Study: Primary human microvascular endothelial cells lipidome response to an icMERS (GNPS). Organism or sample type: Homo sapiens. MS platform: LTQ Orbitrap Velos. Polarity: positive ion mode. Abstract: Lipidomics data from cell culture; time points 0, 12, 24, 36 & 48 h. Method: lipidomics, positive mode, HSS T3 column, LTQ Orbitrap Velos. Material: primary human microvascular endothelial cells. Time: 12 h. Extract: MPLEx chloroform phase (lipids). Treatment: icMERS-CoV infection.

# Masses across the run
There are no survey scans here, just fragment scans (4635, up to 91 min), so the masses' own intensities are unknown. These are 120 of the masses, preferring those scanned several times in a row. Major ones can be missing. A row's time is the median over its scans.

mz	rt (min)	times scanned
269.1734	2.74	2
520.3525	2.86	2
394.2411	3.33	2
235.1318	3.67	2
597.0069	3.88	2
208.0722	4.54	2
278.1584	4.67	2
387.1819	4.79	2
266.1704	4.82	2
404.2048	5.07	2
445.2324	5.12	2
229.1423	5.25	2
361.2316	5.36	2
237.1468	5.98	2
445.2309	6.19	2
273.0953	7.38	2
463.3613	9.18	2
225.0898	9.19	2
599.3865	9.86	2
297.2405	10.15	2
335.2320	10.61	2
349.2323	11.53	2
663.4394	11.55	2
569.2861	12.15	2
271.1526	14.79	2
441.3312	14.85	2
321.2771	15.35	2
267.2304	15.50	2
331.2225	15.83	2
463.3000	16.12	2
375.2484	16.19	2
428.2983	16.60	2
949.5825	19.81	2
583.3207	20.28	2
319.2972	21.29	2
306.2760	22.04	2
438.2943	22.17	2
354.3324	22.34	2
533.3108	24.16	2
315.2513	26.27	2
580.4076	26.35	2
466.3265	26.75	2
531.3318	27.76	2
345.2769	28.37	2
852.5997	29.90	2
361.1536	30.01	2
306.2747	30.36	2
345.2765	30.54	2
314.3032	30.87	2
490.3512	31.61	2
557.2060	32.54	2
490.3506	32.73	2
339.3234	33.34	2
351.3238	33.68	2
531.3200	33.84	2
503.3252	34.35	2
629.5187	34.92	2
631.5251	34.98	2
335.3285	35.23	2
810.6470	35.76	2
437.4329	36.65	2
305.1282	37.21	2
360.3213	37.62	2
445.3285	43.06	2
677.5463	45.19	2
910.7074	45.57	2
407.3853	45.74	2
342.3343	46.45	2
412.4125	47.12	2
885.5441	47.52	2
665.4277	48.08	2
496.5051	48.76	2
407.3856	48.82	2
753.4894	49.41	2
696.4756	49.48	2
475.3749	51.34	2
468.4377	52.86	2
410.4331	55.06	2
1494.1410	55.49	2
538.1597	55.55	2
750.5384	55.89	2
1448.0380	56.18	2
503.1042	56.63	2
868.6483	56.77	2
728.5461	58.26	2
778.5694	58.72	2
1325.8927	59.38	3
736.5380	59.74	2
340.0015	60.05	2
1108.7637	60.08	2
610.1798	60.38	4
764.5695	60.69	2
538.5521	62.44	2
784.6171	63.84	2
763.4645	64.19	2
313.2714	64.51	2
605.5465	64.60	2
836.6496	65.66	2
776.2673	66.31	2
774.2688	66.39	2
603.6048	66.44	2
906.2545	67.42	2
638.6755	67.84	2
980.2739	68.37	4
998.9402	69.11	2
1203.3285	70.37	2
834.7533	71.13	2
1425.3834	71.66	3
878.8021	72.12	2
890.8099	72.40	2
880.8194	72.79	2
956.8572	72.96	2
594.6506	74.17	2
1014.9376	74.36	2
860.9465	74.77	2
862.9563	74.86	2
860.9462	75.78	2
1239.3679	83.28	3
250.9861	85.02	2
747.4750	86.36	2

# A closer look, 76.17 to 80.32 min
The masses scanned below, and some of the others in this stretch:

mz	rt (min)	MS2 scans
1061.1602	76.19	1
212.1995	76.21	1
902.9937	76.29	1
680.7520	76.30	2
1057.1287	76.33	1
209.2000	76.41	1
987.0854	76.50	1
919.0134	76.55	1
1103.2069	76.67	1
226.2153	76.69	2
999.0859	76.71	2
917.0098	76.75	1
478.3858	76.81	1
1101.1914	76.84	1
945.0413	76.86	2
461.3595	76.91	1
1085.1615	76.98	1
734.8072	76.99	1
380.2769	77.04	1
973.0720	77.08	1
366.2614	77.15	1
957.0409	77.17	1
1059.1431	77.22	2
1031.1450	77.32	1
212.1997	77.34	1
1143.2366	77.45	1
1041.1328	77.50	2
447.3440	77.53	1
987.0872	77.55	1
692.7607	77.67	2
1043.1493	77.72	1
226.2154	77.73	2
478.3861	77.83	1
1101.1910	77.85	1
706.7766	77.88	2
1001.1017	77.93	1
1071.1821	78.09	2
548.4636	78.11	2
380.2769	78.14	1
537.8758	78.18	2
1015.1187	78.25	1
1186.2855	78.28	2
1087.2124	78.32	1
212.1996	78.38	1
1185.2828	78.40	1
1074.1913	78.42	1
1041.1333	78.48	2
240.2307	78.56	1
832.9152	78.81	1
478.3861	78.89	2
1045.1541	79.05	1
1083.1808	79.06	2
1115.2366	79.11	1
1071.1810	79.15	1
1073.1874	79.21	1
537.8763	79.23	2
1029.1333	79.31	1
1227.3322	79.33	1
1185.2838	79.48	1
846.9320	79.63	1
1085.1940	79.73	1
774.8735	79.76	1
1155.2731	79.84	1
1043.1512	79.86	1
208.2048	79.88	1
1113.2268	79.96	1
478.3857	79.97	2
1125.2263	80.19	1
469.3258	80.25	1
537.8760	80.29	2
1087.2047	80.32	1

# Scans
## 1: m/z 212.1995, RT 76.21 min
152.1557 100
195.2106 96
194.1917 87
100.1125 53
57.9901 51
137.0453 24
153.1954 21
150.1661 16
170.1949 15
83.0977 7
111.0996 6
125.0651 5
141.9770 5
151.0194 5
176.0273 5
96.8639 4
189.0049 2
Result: Ion C13H26NO+, likely [M+H]+ of C13H25NO; structure open.

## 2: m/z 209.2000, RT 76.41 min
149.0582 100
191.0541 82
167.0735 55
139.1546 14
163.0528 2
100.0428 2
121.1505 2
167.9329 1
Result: Composition C13H25N2+; not identified further. This scan alone may not settle the call. Much of the strong signal is not assigned to this ion.

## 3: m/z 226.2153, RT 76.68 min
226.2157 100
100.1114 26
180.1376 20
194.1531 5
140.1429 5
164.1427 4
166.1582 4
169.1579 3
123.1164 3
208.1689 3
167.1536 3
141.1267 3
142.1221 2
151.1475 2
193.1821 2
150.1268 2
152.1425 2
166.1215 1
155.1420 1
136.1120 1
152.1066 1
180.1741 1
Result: Tentative composition C14H28NO+. (p = 0.51).
Peak assignments:
m/z 100.1114 C6H14N+
m/z 123.1164 C9H15+
m/z 140.1429 C9H18N+ (C5H10O lost)
m/z 141.1267 C9H17O+ (C5H11N lost)
m/z 142.1221 C8H16NO+ (C6H12 lost)
m/z 151.1475 C11H19+ (C3H9NO lost)
m/z 152.1425 C10H18N+ (C4H10O lost)
m/z 155.1420 C10H19O+ (C4H9N lost)
m/z 164.1427 C11H18N+
m/z 166.1582 C11H20N+ (C3H8O lost)
m/z 169.1579 C11H21O+ (C3H7N lost)
m/z 226.2157 C14H28NO+ (precursor)

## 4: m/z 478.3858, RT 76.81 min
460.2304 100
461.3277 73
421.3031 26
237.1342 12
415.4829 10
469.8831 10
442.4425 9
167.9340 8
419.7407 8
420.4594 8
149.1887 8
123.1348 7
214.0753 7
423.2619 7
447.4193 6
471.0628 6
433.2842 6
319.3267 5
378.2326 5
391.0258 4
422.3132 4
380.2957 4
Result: Tentative composition C29H52NO4+. This scan alone may not settle the call. Much of the strong signal is not assigned to this ion.

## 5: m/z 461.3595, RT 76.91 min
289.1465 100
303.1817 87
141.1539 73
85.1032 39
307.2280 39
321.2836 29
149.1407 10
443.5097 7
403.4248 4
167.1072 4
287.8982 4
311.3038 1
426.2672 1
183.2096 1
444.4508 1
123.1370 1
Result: Tentative composition C29H49O4+. Another ion of the same compound would help confirm this. Much of the strong signal is not assigned to this ion.

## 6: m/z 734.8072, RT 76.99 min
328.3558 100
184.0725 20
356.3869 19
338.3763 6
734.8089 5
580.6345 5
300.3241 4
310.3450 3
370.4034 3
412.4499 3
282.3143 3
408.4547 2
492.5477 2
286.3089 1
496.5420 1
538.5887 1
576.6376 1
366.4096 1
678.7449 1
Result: Ranked ion formulas (unconfirmed): C50H104NO+, score 0.84. If right, neutral C50H100O, [M+NH4]+. Assuming C50H104NO+: fragments: 580.6345 C39H82NO+, 356.3869 C23H50NO+, 338.3763 C23H48N+, 328.3558 C21H46NO+, 300.3241 C19H42NO+.

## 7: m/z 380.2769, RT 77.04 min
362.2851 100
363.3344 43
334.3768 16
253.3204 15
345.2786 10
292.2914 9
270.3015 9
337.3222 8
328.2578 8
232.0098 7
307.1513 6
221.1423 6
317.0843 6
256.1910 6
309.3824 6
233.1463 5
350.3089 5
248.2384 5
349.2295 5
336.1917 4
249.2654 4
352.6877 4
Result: Tentative composition C22H38NO4+. Much of the strong signal is not assigned to this ion.

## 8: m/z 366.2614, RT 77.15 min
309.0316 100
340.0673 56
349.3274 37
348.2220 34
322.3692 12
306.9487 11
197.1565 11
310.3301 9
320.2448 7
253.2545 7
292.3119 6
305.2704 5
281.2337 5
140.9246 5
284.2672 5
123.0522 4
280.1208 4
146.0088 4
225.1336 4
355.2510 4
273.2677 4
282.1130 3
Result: Tentative composition C21H36NO4+. This scan alone may not settle the call. Much of the strong signal is not assigned to this ion.

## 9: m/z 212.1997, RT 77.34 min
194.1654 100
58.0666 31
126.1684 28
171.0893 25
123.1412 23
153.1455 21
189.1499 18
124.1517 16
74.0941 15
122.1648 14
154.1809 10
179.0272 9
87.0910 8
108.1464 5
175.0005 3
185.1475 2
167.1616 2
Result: Tentative composition C13H26NO+. Much of the strong signal is not assigned to this ion.

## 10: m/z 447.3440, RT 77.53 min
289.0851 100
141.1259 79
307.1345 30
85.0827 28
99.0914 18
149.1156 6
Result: Tentative composition C28H47O4+. Much of the strong signal is not assigned to this ion.

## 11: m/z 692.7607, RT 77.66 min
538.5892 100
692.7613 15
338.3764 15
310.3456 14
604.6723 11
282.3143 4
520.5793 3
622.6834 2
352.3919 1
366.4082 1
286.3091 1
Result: Likely inorganic or metal-containing ion. This scan alone may not settle the call. (p = 0.78)

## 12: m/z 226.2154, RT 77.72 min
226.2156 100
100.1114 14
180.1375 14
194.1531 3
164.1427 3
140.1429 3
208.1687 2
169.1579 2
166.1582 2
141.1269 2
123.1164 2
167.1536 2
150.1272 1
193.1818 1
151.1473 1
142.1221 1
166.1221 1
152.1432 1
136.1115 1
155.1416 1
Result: Tentative composition C14H28NO+. (p = 0.51).
Peak assignments:
m/z 100.1114 C6H14N+
m/z 123.1164 C9H15+
m/z 140.1429 C9H18N+ (C5H10O lost)
m/z 141.1269 C9H17O+ (C5H11N lost)
m/z 142.1221 C8H16NO+ (C6H12 lost)
m/z 151.1473 C11H19+ (C3H9NO lost)
m/z 152.1432 C10H18N+ (C4H10O lost)
m/z 164.1427 C11H18N+
m/z 166.1582 C11H20N+ (C3H8O lost)
m/z 169.1579 C11H21O+ (C3H7N lost)
m/z 226.2156 C14H28NO+ (precursor)

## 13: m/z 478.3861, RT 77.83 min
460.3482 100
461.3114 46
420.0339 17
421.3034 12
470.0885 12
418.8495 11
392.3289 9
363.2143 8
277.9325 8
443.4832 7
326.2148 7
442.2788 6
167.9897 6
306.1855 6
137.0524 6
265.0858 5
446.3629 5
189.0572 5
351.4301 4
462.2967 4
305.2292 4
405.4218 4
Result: Tentative composition C29H52NO4+. Much of the strong signal is not assigned to this ion.

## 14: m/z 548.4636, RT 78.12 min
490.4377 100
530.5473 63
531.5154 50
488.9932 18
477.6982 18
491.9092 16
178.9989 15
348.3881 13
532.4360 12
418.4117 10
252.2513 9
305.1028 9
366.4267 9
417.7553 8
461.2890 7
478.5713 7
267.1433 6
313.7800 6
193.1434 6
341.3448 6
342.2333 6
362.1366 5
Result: Tentative composition C34H62NO4+. This scan alone may not settle the call.

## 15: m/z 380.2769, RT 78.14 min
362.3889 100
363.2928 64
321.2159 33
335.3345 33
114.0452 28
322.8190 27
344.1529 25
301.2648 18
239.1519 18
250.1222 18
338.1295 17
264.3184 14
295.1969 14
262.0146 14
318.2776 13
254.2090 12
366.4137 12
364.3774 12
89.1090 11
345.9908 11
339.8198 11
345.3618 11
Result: Tentative composition C22H38NO4+.

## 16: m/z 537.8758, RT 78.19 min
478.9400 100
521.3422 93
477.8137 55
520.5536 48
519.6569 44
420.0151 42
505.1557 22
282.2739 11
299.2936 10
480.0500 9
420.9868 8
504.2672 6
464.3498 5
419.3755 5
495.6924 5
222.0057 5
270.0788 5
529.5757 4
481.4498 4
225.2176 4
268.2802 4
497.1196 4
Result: Likely inorganic or metal-containing ion. This scan alone may not settle the call. (p = 0.78)

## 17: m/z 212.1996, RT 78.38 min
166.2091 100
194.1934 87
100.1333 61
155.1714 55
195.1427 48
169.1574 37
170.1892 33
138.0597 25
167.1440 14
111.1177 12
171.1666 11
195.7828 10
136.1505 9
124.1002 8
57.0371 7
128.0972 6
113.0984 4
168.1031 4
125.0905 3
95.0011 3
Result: Tentative composition C13H26NO+. Much of the strong signal is not assigned to this ion.

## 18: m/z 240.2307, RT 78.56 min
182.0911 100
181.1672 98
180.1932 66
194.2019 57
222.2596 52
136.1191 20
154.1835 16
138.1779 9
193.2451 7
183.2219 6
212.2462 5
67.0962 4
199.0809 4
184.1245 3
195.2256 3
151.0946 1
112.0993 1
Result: Tentative composition C15H30NO+. This scan alone may not settle the call. Much of the strong signal is not assigned to this ion.

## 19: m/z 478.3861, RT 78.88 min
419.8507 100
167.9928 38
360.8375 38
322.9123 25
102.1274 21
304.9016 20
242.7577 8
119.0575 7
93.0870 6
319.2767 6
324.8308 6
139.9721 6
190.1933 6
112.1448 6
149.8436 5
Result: Tentative composition C29H52NO4+. This scan alone may not settle the call. Much of the strong signal is not assigned to this ion.

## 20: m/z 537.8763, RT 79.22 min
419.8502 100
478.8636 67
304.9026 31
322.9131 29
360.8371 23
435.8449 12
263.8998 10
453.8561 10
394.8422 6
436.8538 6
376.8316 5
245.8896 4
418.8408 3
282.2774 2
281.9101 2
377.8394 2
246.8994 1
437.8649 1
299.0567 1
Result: Likely inorganic or metal-containing ion. (p = 0.80)

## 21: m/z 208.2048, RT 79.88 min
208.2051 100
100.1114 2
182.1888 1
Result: Composition C14H26N+; not identified further. (p = 0.98).
Peak assignments:
m/z 100.1114 C6H14N+
m/z 182.1888 C12H24N+ (C2H2 lost)
m/z 208.2051 C14H26N+ (precursor)

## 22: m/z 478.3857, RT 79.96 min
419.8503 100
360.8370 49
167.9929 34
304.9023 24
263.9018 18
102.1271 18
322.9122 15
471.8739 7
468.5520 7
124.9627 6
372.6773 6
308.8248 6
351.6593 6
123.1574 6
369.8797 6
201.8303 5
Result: Tentative composition C29H52NO4+. This scan alone may not settle the call. Much of the strong signal is not assigned to this ion.

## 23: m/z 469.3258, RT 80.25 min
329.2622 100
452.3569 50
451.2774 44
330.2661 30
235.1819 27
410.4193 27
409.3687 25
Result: Tentative composition C28H46NaO4+. This scan alone may not settle the call.

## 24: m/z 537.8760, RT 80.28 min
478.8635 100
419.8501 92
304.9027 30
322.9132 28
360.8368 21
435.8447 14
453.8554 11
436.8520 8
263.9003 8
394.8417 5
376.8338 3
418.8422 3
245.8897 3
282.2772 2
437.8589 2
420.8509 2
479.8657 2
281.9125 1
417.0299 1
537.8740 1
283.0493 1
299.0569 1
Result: Likely inorganic or metal-containing ion. (p = 0.80)

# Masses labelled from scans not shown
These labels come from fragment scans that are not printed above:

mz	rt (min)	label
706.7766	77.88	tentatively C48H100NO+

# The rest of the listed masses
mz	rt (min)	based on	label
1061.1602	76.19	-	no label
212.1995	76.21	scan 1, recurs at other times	probably C13H25NO [M+H]+ (perhaps background, or a peak's tail)
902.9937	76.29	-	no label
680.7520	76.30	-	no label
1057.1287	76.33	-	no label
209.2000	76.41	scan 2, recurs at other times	probably C13H25N2+ (the spectrum may be mixed) (perhaps background, or a peak's tail)
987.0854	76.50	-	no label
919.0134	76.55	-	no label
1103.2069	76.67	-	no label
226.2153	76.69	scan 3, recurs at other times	tentatively C14H28NO+ (perhaps background, or a peak's tail)
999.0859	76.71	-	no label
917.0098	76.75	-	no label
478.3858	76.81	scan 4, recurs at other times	tentatively C29H52NO4+ (the spectrum may be mixed) (perhaps background, or a peak's tail)
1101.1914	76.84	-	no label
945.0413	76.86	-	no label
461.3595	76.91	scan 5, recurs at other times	tentatively C29H49O4+ (the spectrum may be mixed) (perhaps background, or a peak's tail)
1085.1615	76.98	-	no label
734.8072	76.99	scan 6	no label
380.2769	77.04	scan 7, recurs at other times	tentatively C22H38NO4+ (the spectrum may be mixed) (perhaps background, or a peak's tail)
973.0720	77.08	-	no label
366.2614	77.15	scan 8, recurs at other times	tentatively C21H36NO4+ (the spectrum may be mixed) (perhaps background, or a peak's tail)
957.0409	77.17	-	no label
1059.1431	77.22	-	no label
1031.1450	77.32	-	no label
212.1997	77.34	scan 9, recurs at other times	tentatively C13H26NO+ (the spectrum may be mixed) (perhaps background, or a peak's tail)
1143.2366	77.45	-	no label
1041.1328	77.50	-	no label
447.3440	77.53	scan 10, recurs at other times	tentatively C28H47O4+ (the spectrum may be mixed) (perhaps background, or a peak's tail)
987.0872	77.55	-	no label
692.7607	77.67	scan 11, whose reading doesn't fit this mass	no label
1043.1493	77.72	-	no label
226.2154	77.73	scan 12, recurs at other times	tentatively C14H28NO+ (perhaps background, or a peak's tail)
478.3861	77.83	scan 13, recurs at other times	tentatively C29H52NO4+ (the spectrum may be mixed) (perhaps background, or a peak's tail)
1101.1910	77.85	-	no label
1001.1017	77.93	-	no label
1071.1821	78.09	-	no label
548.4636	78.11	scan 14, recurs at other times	tentatively C34H62NO4+ (perhaps background, or a peak's tail)
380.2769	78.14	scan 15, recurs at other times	tentatively C22H38NO4+ (perhaps background, or a peak's tail)
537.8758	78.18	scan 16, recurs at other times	probably an inorganic or metal-containing ion (perhaps background, or a peak's tail)
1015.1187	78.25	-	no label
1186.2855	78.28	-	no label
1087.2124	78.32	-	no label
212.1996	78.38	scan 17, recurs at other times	tentatively C13H26NO+ (the spectrum may be mixed) (perhaps background, or a peak's tail)
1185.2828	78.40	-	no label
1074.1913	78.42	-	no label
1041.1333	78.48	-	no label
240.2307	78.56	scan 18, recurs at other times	tentatively C15H30NO+ (the spectrum may be mixed) (perhaps background, or a peak's tail)
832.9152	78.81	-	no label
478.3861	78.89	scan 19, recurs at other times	tentatively C29H52NO4+ (the spectrum may be mixed) (perhaps background, or a peak's tail)
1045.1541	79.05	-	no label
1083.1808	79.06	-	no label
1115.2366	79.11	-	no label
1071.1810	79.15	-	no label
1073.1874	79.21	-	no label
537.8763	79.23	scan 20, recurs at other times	probably an inorganic or metal-containing ion (perhaps background, or a peak's tail)
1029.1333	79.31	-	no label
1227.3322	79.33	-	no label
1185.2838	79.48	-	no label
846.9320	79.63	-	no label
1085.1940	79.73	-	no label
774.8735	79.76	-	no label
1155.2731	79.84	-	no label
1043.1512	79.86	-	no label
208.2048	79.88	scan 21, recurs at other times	C14H26N+ (perhaps background, or a peak's tail)
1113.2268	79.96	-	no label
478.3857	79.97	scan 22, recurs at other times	tentatively C29H52NO4+ (the spectrum may be mixed) (perhaps background, or a peak's tail)
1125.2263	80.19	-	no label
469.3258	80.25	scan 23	tentatively C28H46NaO4+
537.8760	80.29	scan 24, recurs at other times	probably an inorganic or metal-containing ion (perhaps background, or a peak's tail)
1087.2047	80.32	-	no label